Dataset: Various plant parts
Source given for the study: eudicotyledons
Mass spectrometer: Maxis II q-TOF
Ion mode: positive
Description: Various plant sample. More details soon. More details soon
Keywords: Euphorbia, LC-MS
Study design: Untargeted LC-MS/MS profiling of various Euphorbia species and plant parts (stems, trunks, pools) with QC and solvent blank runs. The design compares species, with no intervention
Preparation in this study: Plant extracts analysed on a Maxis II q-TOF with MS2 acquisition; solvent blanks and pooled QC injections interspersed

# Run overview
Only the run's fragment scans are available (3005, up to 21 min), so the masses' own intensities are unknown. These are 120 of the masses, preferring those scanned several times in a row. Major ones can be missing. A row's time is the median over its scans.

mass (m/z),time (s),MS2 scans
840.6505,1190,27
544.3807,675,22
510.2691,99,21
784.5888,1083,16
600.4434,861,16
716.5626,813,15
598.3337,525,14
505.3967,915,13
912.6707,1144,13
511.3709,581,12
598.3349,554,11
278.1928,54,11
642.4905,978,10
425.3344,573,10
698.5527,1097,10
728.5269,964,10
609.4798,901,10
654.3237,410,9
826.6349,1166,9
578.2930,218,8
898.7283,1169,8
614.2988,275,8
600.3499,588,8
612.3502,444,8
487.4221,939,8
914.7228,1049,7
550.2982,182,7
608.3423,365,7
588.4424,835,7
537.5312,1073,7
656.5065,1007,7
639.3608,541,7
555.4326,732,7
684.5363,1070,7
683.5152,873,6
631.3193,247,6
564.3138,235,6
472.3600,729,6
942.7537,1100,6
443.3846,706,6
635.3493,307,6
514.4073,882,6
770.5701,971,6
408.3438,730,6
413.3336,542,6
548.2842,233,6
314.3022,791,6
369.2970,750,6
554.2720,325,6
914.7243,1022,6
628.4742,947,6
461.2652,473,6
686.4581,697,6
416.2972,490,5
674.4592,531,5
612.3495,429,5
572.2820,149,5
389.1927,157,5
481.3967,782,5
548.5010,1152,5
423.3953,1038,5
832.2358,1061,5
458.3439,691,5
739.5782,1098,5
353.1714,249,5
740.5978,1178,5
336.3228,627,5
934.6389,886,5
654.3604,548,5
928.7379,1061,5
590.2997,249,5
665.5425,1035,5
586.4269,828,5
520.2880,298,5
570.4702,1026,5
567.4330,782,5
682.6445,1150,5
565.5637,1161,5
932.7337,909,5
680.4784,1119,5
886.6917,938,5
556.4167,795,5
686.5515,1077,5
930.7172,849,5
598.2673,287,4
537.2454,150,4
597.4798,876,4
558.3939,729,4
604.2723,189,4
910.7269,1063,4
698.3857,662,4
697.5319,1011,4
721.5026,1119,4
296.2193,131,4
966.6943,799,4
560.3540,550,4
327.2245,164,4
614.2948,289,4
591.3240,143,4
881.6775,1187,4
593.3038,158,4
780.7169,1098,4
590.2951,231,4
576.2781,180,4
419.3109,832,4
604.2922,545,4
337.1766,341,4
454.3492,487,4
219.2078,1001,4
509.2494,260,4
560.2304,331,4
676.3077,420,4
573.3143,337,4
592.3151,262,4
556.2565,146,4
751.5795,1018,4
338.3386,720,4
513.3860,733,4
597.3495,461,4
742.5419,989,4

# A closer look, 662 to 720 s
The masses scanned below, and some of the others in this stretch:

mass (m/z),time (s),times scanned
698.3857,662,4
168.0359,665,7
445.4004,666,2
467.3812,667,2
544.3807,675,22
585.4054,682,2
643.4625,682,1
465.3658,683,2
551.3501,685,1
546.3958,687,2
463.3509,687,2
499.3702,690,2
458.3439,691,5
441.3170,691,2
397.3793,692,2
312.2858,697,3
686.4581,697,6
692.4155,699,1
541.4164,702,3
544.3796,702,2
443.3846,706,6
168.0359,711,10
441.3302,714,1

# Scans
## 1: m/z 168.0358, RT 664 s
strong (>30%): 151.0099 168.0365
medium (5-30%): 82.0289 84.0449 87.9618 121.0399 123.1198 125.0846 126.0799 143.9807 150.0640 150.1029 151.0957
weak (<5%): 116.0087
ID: Mass differences fit NH3 to 151.0099.

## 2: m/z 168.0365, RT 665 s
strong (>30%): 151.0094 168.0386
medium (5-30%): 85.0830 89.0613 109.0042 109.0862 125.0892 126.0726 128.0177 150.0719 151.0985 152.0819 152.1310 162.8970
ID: Mass differences fit NH3 to 151.0094.

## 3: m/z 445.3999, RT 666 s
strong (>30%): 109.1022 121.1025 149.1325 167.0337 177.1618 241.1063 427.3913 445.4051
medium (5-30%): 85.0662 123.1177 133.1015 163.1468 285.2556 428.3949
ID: Tentative composition C30H53O2+. This scan alone may not settle the call. Confidence 0.85.
Annotated peaks: 445.4051 = C30H53O2+ (precursor); 427.3913 = C30H51O+ loss of H2O; 285.2556 = C21H33+; 177.1618 = C13H21+; 163.1468 = C12H19+; 149.1325 = C11H17+; 133.1015 = C10H13+; 123.1177 = C9H15+; 121.1025 = C9H13+; 109.1022 = C8H13+; 85.0662 = C5H9O+

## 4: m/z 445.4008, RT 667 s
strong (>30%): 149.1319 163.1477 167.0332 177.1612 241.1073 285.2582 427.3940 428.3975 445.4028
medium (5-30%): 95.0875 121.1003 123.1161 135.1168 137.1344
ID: Tentative composition C30H53O2+. Confidence 0.89. Likely class: Prenol lipids. This scan alone may not settle the call.
Annotated peaks: 445.4028 = C30H53O2+ (precursor); 427.3940 = C30H51O+ loss of H2O; 285.2582 = C21H33+; 163.1477 = C12H19+; 149.1319 = C11H17+; 135.1168 = C10H15+; 123.1161 = C9H15+; 121.1003 = C9H13+

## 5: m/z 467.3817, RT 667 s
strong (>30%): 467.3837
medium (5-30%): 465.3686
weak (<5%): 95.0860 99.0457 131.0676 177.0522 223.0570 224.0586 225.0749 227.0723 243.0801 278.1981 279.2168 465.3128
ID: Tentative composition C30H52NaO2+. This ion alone may not settle the call.

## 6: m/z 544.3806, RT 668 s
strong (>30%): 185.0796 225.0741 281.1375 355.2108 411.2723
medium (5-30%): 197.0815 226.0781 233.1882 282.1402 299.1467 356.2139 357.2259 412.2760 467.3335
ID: Tentative composition C29H54NO8+. Confidence 0.68.
Annotated peaks: 467.3335 = C27H47O6+ loss of C2H7NO2; 411.2723 = C23H39O6+; 357.2259 = C19H33O6+; 355.2108 = C19H31O6+; 299.1467 = C15H23O6+; 281.1375 = C15H21O5+; 233.1882 = C16H25O+; 225.0741 = C11H13O5+; 197.0815 = C10H13O4+; 185.0796 = C9H13O4+

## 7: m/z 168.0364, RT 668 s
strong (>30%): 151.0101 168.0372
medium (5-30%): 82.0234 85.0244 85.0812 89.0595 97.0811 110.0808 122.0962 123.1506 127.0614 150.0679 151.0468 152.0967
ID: Mass differences fit NH3 to 151.0101.

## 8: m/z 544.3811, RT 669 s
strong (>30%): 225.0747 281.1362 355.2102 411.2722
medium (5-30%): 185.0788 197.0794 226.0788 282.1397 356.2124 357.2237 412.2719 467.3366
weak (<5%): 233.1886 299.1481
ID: Tentative composition C29H54NO8+. Confidence 0.68.
Annotated peaks: 467.3366 = C27H47O6+ loss of C2H7NO2; 412.2719 = C22H38NO6+; 411.2722 = C23H39O6+; 357.2237 = C19H33O6+; 355.2102 = C19H31O6+; 299.1481 = C15H23O6+; 281.1362 = C15H21O5+; 233.1886 = C16H25O+; 225.0747 = C11H13O5+; 197.0794 = C10H13O4+; 185.0788 = C9H13O4+

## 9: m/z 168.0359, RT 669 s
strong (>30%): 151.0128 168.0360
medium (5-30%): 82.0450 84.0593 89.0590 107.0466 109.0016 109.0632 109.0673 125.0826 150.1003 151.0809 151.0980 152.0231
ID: Ranked ion formulas (unconfirmed): C4H7N3NaO3+ 0.08.

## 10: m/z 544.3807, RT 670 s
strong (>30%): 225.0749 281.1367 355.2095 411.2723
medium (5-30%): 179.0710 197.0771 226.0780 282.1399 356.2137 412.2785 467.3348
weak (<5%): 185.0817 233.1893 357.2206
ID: Tentative composition C29H54NO8+. Confidence 0.68.
Annotated peaks: 467.3348 = C27H47O6+ loss of C2H7NO2; 411.2723 = C23H39O6+; 355.2095 = C19H31O6+; 281.1367 = C15H21O5+; 233.1893 = C16H25O+; 225.0749 = C11H13O5+; 185.0817 = C9H13O4+; 179.0710 = C10H11O3+

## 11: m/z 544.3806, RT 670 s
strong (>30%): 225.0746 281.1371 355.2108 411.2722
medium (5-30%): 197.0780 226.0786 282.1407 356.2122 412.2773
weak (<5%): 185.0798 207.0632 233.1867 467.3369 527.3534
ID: Tentative composition C29H54NO8+. Confidence 0.68.
Annotated peaks: 527.3534 = C29H51O8+ loss of NH3; 467.3369 = C27H47O6+ loss of C2H7NO2; 411.2722 = C23H39O6+; 355.2108 = C19H31O6+; 281.1371 = C15H21O5+; 225.0746 = C11H13O5+; 207.0632 = C11H11O4+

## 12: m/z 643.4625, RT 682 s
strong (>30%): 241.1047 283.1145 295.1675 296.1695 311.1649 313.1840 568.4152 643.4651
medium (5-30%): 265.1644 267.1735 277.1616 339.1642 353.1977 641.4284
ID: No confident match or formula.

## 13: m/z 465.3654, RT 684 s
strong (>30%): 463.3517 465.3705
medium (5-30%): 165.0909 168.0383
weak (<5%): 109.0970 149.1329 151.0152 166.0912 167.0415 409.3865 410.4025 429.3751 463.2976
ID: Tentative composition C30H50NaO2+. This ion alone may not settle the call.

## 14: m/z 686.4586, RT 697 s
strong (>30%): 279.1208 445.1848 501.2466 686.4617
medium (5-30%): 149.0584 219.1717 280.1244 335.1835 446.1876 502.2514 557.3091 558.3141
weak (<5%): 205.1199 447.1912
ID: Tentative composition C40H64NO8+. Confidence 0.61.
Possible structures for C40H60O8 [M+NH4]+ (probability): CC(C)(C)c1cc(CCC(=O)OCC2(COC(=O)CCc3cc(C(C)(C)C)c(O)c(C(C)(C)C)c3)COCOC2)cc(C(C)(C)C)c1O (in silico) (0.20); other (0.80)
Annotated peaks: 686.4617 = C40H64NO8+ (precursor); 557.3091 = C32H45O8+; 501.2466 = C28H37O8+; 445.1848 = C24H29O8+; 335.1835 = C19H27O5+; 279.1208 = C15H19O5+; 219.1717 = C15H23O+; 149.0584 = C9H9O2+

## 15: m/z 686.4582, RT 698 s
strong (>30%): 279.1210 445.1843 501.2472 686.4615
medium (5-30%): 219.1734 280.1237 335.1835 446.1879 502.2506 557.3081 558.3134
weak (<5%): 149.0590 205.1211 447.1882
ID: Likely formula C40H60O8 ([M+NH4]+, ion C40H64NO8+). Confidence 0.74.
Possible structures for C40H60O8 [M+NH4]+ (probability): CC(C)(C)c1cc(CCC(=O)OCC2(COC(=O)CCc3cc(C(C)(C)C)c(O)c(C(C)(C)C)c3)COCOC2)cc(C(C)(C)C)c1O (in silico) (0.17); other (0.83)
Annotated peaks: 686.4615 = C40H64NO8+ (precursor); 557.3081 = C32H45O8+; 501.2472 = C28H37O8+; 445.1843 = C24H29O8+; 335.1835 = C19H27O5+; 279.1210 = C15H19O5+; 219.1734 = C15H23O+; 149.0590 = C9H9O2+

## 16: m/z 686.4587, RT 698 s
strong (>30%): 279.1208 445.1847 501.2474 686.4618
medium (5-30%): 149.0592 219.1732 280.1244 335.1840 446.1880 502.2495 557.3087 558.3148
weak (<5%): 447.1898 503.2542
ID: Tentative composition C40H64NO8+. Confidence 0.61.
Possible structures for C40H60O8 [M+NH4]+ (probability): CC(C)(C)c1cc(CCC(=O)OCC2(COC(=O)CCc3cc(C(C)(C)C)c(O)c(C(C)(C)C)c3)COCOC2)cc(C(C)(C)C)c1O (in silico) (0.20); other (0.80)
Annotated peaks: 686.4618 = C40H64NO8+ (precursor); 557.3087 = C32H45O8+; 501.2474 = C28H37O8+; 445.1847 = C24H29O8+; 335.1840 = C19H27O5+; 279.1208 = C15H19O5+; 219.1732 = C15H23O+; 149.0592 = C9H9O2+

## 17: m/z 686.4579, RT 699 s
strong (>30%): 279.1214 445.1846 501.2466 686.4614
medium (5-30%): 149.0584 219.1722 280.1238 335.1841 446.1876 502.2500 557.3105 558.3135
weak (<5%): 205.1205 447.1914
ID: Tentative composition C40H64NO8+. Confidence 0.61.
Possible structures for C40H60O8 [M+NH4]+ (probability): CC(C)(C)c1cc(CCC(=O)OCC2(COC(=O)CCc3cc(C(C)(C)C)c(O)c(C(C)(C)C)c3)COCOC2)cc(C(C)(C)C)c1O (in silico) (0.20); other (0.80)
Annotated peaks: 686.4614 = C40H64NO8+ (precursor); 557.3105 = C32H45O8+; 501.2466 = C28H37O8+; 445.1846 = C24H29O8+; 335.1841 = C19H27O5+; 279.1214 = C15H19O5+; 219.1722 = C15H23O+; 149.0584 = C9H9O2+

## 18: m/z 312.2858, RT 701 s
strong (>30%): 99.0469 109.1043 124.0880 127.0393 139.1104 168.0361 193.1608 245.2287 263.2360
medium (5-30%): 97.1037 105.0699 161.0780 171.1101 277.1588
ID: Tentative composition C19H38NO2+. This scan alone may not settle the call. Much of the strong signal is not assigned to this ion.

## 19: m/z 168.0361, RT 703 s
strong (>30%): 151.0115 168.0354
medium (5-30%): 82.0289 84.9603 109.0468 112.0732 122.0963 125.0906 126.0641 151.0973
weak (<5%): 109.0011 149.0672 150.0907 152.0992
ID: Ranked ion formulas (unconfirmed): C4H7N3NaO3+ 0.12.

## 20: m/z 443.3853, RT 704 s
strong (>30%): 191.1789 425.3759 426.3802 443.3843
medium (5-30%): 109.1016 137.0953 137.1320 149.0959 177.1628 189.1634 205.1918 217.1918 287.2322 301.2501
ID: Tentative composition C30H51O2+. This scan alone may not settle the call. Confidence 0.85.
Annotated peaks: 443.3843 = C30H51O2+ (precursor); 425.3759 = C30H49O+ loss of H2O; 301.2501 = C21H33O+; 191.1789 = C14H23+; 189.1634 = C14H21+; 177.1628 = C13H21+; 149.0959 = C10H13O+; 137.1320 = C10H17+; 137.0953 = C9H13O+; 109.1016 = C8H13+

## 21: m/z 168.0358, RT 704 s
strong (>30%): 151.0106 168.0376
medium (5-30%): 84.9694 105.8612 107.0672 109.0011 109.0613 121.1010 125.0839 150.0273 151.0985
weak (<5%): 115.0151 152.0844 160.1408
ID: Ranked ion formulas (unconfirmed): C4H11ClN3S+ 0.11.

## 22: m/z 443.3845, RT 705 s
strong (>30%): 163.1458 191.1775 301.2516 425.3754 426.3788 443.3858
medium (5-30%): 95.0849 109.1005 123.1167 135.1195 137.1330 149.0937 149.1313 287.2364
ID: Tentative composition C30H51O2+. This scan alone may not settle the call. Confidence 0.85.
Annotated peaks: 443.3858 = C30H51O2+ (precursor); 425.3754 = C30H49O+ loss of H2O; 301.2516 = C21H33O+; 287.2364 = C20H31O+; 191.1775 = C14H23+; 149.1313 = C11H17+; 137.1330 = C10H17+; 123.1167 = C9H15+; 109.1005 = C8H13+; 95.0849 = C7H11+

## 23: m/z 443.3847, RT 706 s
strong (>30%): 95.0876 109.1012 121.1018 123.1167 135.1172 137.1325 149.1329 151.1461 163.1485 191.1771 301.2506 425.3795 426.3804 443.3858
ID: Tentative composition C30H51O2+. This scan alone may not settle the call. Confidence 0.85.
Annotated peaks: 443.3858 = C30H51O2+ (precursor); 425.3795 = C30H49O+ loss of H2O; 301.2506 = C21H33O+; 191.1771 = C14H23+; 163.1485 = C12H19+; 151.1461 = C11H19+; 149.1329 = C11H17+; 137.1325 = C10H17+; 135.1172 = C10H15+; 123.1167 = C9H15+; 121.1018 = C9H13+; 109.1012 = C8H13+

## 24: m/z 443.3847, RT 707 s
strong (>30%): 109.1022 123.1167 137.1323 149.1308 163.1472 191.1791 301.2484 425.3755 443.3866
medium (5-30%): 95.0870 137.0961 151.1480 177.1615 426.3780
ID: Likely formula C30H50O2 ([M+H]+, ion C30H51O2+). Confidence 0.84.
Possible structures for C30H50O2 [M+H]+ (probability): 29-Hydroxyfriedelan-3-one, CC1C(=O)CCC2C1(C)CCC1C2(C)CCC2(C)C3CC(C)(CO)CCC3(C)CCC12C (0.06); CERIN, CC1C(=O)C(O)CC2C1(C)CCC1C2(C)CCC2(C)C3CC(C)(C)CCC3(C)CCC12C (0.05); 21alpha-Hydroxyfriedelan-3-one, CC1C(=O)CCC2C1(C)CCC1C2(C)CCC2(C)C3CC(C)(C)C(O)CC3(C)CCC12C (0.04); other (0.85)
Annotated peaks: 443.3866 = C30H51O2+ (precursor); 425.3755 = C30H49O+ loss of H2O; 301.2484 = C21H33O+; 191.1791 = C14H23+; 177.1615 = C13H21+; 163.1472 = C12H19+; 151.1480 = C11H19+; 149.1308 = C11H17+; 137.1323 = C10H17+; 137.0961 = C9H13O+; 123.1167 = C9H15+; 109.1022 = C8H13+; 95.0870 = C7H11+

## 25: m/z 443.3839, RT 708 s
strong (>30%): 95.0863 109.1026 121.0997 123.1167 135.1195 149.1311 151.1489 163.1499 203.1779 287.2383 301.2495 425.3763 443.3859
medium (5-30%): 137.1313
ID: Tentative composition C30H51O2+. Confidence 0.87.
Possible structures (probability): Betulin, C=C(C)C1CCC2(CO)CCC3(C)C(CCC4C5(C)CCC(O)C(C)(C)C5CCC43C)C12 as [M+H]+ (0.07); Protopanaxadiol, CC(C)=CCCC(C)(O)C1CCC2(C)C1C(O)CC1C3(C)CCC(O)C(C)(C)C3CCC12C as [M+H-H2O]+ (0.04); other (0.89)
Annotated peaks: 443.3859 = C30H51O2+ (precursor); 425.3763 = C30H49O+ loss of H2O; 301.2495 = C21H33O+; 287.2383 = C20H31O+; 203.1779 = C15H23+; 151.1489 = C11H19+; 149.1311 = C11H17+; 137.1313 = C10H17+; 123.1167 = C9H15+; 121.0997 = C9H13+; 109.1026 = C8H13+; 95.0863 = C7H11+

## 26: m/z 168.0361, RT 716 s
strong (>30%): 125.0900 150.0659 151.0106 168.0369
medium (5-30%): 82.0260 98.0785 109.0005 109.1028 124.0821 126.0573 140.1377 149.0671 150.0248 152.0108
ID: Mass differences fit NH3 to 151.0106, H2O to 150.0248.

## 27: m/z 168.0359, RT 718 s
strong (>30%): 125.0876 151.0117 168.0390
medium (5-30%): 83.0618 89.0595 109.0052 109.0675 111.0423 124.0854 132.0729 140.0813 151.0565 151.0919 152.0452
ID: No confident match or formula.

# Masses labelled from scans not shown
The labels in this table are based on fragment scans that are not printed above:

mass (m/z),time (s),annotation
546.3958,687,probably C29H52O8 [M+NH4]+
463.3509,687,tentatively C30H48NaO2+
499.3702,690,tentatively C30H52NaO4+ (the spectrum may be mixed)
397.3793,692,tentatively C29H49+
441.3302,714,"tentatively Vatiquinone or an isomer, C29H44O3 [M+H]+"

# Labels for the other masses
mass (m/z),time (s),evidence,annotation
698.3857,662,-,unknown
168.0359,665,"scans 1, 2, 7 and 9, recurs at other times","unknown (perhaps background, or a peak's tail)"
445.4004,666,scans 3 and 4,tentatively C30H53O2+
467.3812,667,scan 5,tentatively C30H52NaO2+
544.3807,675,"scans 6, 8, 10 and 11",tentatively C29H54NO8+
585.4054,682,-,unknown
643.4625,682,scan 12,unknown
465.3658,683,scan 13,tentatively C30H50NaO2+
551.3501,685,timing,probably [M+Na]+ of the molecule that gives 546.3958 (C29H52O8)
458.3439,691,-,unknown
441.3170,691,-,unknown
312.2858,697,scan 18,tentatively C19H38NO2+ (the spectrum may be mixed)
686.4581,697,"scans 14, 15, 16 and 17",probably C40H60O8 [M+NH4]+
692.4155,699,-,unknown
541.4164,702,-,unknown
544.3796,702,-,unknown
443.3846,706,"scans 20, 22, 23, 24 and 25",probably C30H50O2 [M+H]+
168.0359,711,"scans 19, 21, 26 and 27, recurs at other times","unknown (perhaps background, or a peak's tail)"

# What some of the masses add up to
- At 687 s, 2 masses probably come from one molecule, C29H52O8: 546.3958 [M+NH4]+ and 551.3501 [M+Na]+.